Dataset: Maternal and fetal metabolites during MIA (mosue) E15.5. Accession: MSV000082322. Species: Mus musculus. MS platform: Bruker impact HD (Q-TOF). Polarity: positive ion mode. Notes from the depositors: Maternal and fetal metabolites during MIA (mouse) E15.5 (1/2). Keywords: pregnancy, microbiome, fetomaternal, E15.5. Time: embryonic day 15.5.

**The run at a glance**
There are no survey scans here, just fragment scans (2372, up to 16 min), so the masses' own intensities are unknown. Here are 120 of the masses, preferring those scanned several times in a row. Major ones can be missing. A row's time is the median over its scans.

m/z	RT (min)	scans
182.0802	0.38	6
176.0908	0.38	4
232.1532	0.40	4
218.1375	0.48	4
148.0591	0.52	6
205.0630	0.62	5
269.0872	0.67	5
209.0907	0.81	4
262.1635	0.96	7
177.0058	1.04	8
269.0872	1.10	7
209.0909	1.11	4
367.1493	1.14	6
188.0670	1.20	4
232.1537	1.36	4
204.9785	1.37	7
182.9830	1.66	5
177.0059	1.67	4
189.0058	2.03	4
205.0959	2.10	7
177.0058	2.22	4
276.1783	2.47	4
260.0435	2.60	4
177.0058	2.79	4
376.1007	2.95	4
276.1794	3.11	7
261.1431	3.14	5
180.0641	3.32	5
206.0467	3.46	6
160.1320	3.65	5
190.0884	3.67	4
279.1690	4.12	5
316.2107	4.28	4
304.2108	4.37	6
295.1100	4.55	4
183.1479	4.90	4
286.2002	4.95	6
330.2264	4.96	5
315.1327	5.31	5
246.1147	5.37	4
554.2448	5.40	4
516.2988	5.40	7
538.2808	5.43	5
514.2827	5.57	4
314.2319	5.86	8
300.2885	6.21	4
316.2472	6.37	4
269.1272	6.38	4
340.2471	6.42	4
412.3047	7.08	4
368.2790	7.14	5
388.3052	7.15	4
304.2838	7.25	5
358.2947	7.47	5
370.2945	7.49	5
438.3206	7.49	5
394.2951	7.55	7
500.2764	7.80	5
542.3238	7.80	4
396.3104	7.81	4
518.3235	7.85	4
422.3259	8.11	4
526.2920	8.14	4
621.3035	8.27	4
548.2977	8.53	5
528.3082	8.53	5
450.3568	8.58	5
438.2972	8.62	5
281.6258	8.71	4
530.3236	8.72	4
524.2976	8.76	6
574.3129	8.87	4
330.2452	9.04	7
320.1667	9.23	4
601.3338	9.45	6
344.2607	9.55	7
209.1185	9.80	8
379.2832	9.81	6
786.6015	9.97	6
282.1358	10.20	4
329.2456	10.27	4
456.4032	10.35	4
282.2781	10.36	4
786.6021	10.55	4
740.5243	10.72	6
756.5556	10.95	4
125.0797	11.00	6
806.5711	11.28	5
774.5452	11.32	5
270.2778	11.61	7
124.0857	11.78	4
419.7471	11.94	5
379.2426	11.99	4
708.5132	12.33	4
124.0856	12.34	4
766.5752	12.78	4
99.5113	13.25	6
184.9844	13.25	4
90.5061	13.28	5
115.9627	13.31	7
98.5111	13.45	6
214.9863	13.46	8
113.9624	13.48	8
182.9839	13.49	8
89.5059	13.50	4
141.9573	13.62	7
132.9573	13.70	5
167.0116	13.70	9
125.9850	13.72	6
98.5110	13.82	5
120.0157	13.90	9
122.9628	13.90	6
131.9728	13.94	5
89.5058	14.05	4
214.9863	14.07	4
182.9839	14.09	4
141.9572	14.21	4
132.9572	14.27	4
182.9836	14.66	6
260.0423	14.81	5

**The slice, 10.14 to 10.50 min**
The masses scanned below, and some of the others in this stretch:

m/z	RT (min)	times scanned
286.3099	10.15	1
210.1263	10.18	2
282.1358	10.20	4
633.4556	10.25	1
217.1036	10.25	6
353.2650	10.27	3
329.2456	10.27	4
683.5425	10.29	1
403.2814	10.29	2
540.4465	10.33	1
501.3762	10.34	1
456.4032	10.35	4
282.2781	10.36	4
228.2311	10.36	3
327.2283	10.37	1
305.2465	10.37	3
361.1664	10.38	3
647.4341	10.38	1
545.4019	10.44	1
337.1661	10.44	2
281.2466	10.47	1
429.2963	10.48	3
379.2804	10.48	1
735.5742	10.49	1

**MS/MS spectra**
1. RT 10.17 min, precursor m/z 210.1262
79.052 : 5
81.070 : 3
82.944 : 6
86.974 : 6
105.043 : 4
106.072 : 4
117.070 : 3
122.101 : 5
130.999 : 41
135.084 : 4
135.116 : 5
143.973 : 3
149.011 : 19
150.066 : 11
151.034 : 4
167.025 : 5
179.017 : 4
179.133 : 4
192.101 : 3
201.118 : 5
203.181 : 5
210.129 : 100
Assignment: Small ions: 135.116 C10H15+, 117.070 C9H9+, 81.070 C6H9+.

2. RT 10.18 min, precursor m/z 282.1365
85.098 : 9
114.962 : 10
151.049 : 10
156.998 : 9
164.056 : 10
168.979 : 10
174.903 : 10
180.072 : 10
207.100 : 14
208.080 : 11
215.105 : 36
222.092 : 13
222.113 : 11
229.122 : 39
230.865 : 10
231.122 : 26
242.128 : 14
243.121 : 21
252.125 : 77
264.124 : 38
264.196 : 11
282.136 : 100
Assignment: Formula candidates: C14H21ClN3O+, score 0.13. Losses from the precursor: H2O to 264.124, CH2O to 252.125, C2H4O2 to 222.113.

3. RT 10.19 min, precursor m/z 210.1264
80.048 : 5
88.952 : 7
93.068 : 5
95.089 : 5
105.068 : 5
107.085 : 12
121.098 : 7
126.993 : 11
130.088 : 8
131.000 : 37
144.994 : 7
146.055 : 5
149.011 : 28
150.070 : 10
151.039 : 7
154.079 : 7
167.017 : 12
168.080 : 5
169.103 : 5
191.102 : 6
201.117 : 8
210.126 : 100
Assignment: Losses from the precursor: C3H6 to 168.080. Small ions: 107.085 C8H11+.

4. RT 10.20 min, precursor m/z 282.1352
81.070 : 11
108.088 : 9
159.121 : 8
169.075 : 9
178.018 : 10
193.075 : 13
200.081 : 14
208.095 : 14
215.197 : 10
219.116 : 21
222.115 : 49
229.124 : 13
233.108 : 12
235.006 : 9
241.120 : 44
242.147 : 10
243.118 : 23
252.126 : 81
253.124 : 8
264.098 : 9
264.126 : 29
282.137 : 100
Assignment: Formula candidates: C14H21ClN3O+, score 0.22. Small ions: 81.070 C6H9+.

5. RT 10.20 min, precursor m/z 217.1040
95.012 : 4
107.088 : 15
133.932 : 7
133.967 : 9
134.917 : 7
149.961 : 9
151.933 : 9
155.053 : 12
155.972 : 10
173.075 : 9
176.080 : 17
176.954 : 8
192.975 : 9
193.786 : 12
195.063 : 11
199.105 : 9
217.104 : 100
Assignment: Reads as inorganic or metal-containing ion. This scan alone may not settle the call.

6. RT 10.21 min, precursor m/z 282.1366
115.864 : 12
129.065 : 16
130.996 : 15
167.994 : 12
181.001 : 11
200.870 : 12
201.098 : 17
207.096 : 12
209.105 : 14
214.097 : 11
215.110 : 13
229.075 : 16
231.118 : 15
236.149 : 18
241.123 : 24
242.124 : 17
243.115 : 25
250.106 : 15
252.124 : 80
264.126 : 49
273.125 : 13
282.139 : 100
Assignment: Losses from the precursor: H2O to 264.126, CH2O to 252.124.

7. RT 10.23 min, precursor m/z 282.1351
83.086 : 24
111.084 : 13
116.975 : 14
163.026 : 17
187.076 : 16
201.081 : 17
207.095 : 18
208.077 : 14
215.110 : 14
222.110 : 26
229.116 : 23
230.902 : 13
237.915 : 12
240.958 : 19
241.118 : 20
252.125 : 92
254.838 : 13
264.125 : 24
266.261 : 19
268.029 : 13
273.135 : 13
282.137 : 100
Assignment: Losses from the precursor: H2O to 264.125. Small ions: 83.086 C6H11+.

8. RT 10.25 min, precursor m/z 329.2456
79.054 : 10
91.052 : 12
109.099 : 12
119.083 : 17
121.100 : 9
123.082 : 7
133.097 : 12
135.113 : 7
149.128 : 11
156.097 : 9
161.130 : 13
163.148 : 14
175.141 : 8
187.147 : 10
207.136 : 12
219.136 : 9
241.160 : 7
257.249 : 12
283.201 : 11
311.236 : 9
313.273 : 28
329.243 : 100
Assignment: Ion formula C22H33O2+; adduct and structure open.

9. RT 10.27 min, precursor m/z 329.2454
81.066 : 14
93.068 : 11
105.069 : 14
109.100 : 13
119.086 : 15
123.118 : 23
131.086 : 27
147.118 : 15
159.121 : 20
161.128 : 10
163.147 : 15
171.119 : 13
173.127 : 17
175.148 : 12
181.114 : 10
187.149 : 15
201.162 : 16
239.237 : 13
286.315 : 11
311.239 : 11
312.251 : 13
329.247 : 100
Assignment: Ion formula probably C22H33O2+.

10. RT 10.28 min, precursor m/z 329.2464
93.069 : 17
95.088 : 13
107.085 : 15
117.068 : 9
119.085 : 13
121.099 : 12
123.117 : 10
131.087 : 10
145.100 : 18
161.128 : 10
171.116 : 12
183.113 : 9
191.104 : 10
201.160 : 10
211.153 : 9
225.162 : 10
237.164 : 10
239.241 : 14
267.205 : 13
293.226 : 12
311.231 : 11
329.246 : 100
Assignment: Ion formula C22H33O2+; adduct and structure open.

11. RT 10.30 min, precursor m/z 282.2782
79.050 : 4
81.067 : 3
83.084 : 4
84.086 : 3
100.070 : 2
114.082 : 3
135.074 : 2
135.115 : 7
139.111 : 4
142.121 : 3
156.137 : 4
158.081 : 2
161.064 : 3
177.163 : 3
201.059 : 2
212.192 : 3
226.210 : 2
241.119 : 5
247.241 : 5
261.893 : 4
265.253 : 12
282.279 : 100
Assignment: Ion formula C18H36NO+; adduct and structure open.

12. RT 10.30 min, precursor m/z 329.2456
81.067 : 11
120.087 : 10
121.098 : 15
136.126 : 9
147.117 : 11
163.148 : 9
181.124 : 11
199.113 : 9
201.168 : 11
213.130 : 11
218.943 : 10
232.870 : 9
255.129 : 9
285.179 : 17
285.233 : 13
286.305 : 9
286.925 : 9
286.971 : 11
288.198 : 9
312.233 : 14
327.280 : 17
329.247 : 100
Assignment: Ion formula C22H33O2+; adduct and structure open. This scan alone may not settle the call. Some main peaks are unassigned, so the spectrum may be mixed.

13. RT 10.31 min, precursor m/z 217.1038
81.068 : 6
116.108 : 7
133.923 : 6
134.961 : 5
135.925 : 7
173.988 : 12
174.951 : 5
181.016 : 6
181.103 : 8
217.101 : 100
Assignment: Reads as inorganic or metal-containing ion. This scan alone may not settle the call.

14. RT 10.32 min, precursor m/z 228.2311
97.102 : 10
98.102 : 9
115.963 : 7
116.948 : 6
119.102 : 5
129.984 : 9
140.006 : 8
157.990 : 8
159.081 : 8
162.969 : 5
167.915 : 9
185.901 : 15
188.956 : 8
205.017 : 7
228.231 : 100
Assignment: Ion formula probably C14H30NO+. This scan alone may not settle the call.

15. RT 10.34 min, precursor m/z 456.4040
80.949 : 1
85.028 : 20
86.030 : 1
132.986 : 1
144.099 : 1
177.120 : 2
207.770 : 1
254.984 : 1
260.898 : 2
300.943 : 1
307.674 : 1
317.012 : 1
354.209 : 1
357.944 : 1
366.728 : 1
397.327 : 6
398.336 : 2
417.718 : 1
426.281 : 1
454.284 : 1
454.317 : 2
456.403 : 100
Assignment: Ion formula C27H54NO4+; adduct and structure open.
Peaks:
- 85.028: C4H5O2+
- 397.327: C24H45O4+ (C3H9N lost)
- 456.403: C27H54NO4+ precursor

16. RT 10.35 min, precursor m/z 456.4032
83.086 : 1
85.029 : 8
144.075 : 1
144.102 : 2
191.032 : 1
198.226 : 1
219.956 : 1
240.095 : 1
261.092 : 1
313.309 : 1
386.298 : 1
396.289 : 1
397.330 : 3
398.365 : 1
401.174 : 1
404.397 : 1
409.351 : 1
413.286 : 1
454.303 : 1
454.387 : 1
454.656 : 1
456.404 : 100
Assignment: [M+H]+ of CAR 20:0, C27H53NO4 (rule-based lipid annotation).
Peaks:
- 83.086: C6H11+
- 85.029: C4H5O2+
- 313.309: C20H41O2+ (C7H13NO2 lost)
- 397.330: C24H45O4+ (C3H9N lost)
- 456.404: C27H54NO4+ precursor

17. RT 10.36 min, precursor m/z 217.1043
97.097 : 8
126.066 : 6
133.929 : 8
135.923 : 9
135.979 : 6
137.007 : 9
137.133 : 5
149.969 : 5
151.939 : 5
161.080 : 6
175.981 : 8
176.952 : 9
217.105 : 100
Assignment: Reads as inorganic or metal-containing ion. This scan alone may not settle the call.

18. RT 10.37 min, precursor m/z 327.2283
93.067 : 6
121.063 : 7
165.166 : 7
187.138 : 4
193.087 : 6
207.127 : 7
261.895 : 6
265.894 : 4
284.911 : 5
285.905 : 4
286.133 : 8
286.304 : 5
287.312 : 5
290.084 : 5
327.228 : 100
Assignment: Ion formula C20H32NaO2+; adduct and structure open. This ion alone may not settle the call.

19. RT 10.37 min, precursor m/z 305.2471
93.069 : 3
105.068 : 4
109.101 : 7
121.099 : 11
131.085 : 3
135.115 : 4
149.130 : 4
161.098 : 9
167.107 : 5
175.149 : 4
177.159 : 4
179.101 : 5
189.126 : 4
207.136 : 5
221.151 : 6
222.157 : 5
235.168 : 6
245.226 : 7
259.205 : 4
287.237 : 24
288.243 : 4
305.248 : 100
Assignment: Tentatively the lipid FA 20:4 (C20H32O2, [M+H]+).
Peaks:
- 93.069: C7H9+
- 105.068: C8H9+
- 109.101: C8H13+ (C12H20O2 lost)
- 121.099: C9H13+ (C11H20O2 lost)
- 131.085: C10H11+ (C10H22O2 lost)
- 135.115: C10H15+ (C10H18O2 lost)
- 149.130: C11H17+ (C9H16O2 lost)
- 167.107: C10H15O2+ (C10H18 lost)
- 189.126: C13H17O+ (C7H16O lost)
- 207.136: C13H19O2+ (C7H14 lost)
- 221.151: C14H21O2+ (C6H12 lost)
- 235.168: C15H23O2+ (C5H10 lost)
- 245.226: C18H29+ (C2H4O2 lost)
- 259.205: C18H27O+ (C2H6O lost)
- 287.237: C20H31O+ (H2O lost)
- 305.248: C20H33O2+ precursor

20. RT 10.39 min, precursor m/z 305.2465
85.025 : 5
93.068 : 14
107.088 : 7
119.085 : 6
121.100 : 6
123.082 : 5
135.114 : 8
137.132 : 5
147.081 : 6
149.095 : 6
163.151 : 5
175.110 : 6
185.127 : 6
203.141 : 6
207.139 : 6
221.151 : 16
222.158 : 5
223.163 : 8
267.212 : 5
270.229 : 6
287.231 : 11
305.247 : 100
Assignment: Ion formula C20H33O2+; adduct and structure open.

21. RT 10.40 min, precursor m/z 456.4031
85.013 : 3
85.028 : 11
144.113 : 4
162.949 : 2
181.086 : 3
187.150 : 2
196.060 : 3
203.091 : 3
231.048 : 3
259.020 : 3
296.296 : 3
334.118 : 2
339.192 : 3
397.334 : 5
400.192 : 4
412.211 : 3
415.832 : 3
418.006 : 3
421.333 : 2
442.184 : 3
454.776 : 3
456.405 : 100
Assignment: Ion formula probably C27H54NO4+.

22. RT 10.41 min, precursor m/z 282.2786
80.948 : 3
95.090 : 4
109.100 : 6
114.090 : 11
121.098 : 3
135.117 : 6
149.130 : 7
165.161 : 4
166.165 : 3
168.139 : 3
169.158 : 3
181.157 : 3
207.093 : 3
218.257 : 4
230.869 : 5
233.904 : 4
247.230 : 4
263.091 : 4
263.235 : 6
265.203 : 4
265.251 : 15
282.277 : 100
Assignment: Ion formula C18H36NO+; adduct and structure open.

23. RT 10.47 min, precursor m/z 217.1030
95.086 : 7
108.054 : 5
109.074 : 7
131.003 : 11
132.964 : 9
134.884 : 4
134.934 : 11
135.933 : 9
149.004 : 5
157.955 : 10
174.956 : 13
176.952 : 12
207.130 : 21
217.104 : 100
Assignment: Reads as inorganic or metal-containing ion. This scan alone may not settle the call.

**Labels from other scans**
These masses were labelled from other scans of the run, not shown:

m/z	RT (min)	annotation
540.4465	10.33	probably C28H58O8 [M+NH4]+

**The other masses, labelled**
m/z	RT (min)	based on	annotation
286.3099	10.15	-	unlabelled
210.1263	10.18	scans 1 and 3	unlabelled
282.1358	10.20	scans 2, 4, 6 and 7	unlabelled
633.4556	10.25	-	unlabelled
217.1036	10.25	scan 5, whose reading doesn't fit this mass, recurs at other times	unlabelled (perhaps background, or a peak's tail)
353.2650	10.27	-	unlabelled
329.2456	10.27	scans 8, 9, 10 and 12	probably C22H33O2+
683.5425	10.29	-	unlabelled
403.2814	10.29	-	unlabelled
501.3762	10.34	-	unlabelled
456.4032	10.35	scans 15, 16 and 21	CAR 20:0, C27H53NO4 [M+H]+
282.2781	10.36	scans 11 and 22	probably C18H36NO+
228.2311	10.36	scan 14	tentatively C14H30NO+
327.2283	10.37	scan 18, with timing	probably [M+Na]+ of the molecule that gives 305.2465 (tentatively FA 20:4)
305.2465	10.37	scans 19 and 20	tentatively FA 20:4, C20H32O2 [M+H]+
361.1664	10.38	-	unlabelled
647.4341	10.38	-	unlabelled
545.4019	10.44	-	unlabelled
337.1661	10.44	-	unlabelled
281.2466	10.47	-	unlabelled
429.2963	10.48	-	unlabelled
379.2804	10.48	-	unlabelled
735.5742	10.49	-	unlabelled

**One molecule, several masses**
- At 10.37 min, 2 masses probably come from one molecule, tentatively FA 20:4 (C20H32O2): 305.2465 [M+H]+ and 327.2283 [M+Na]+.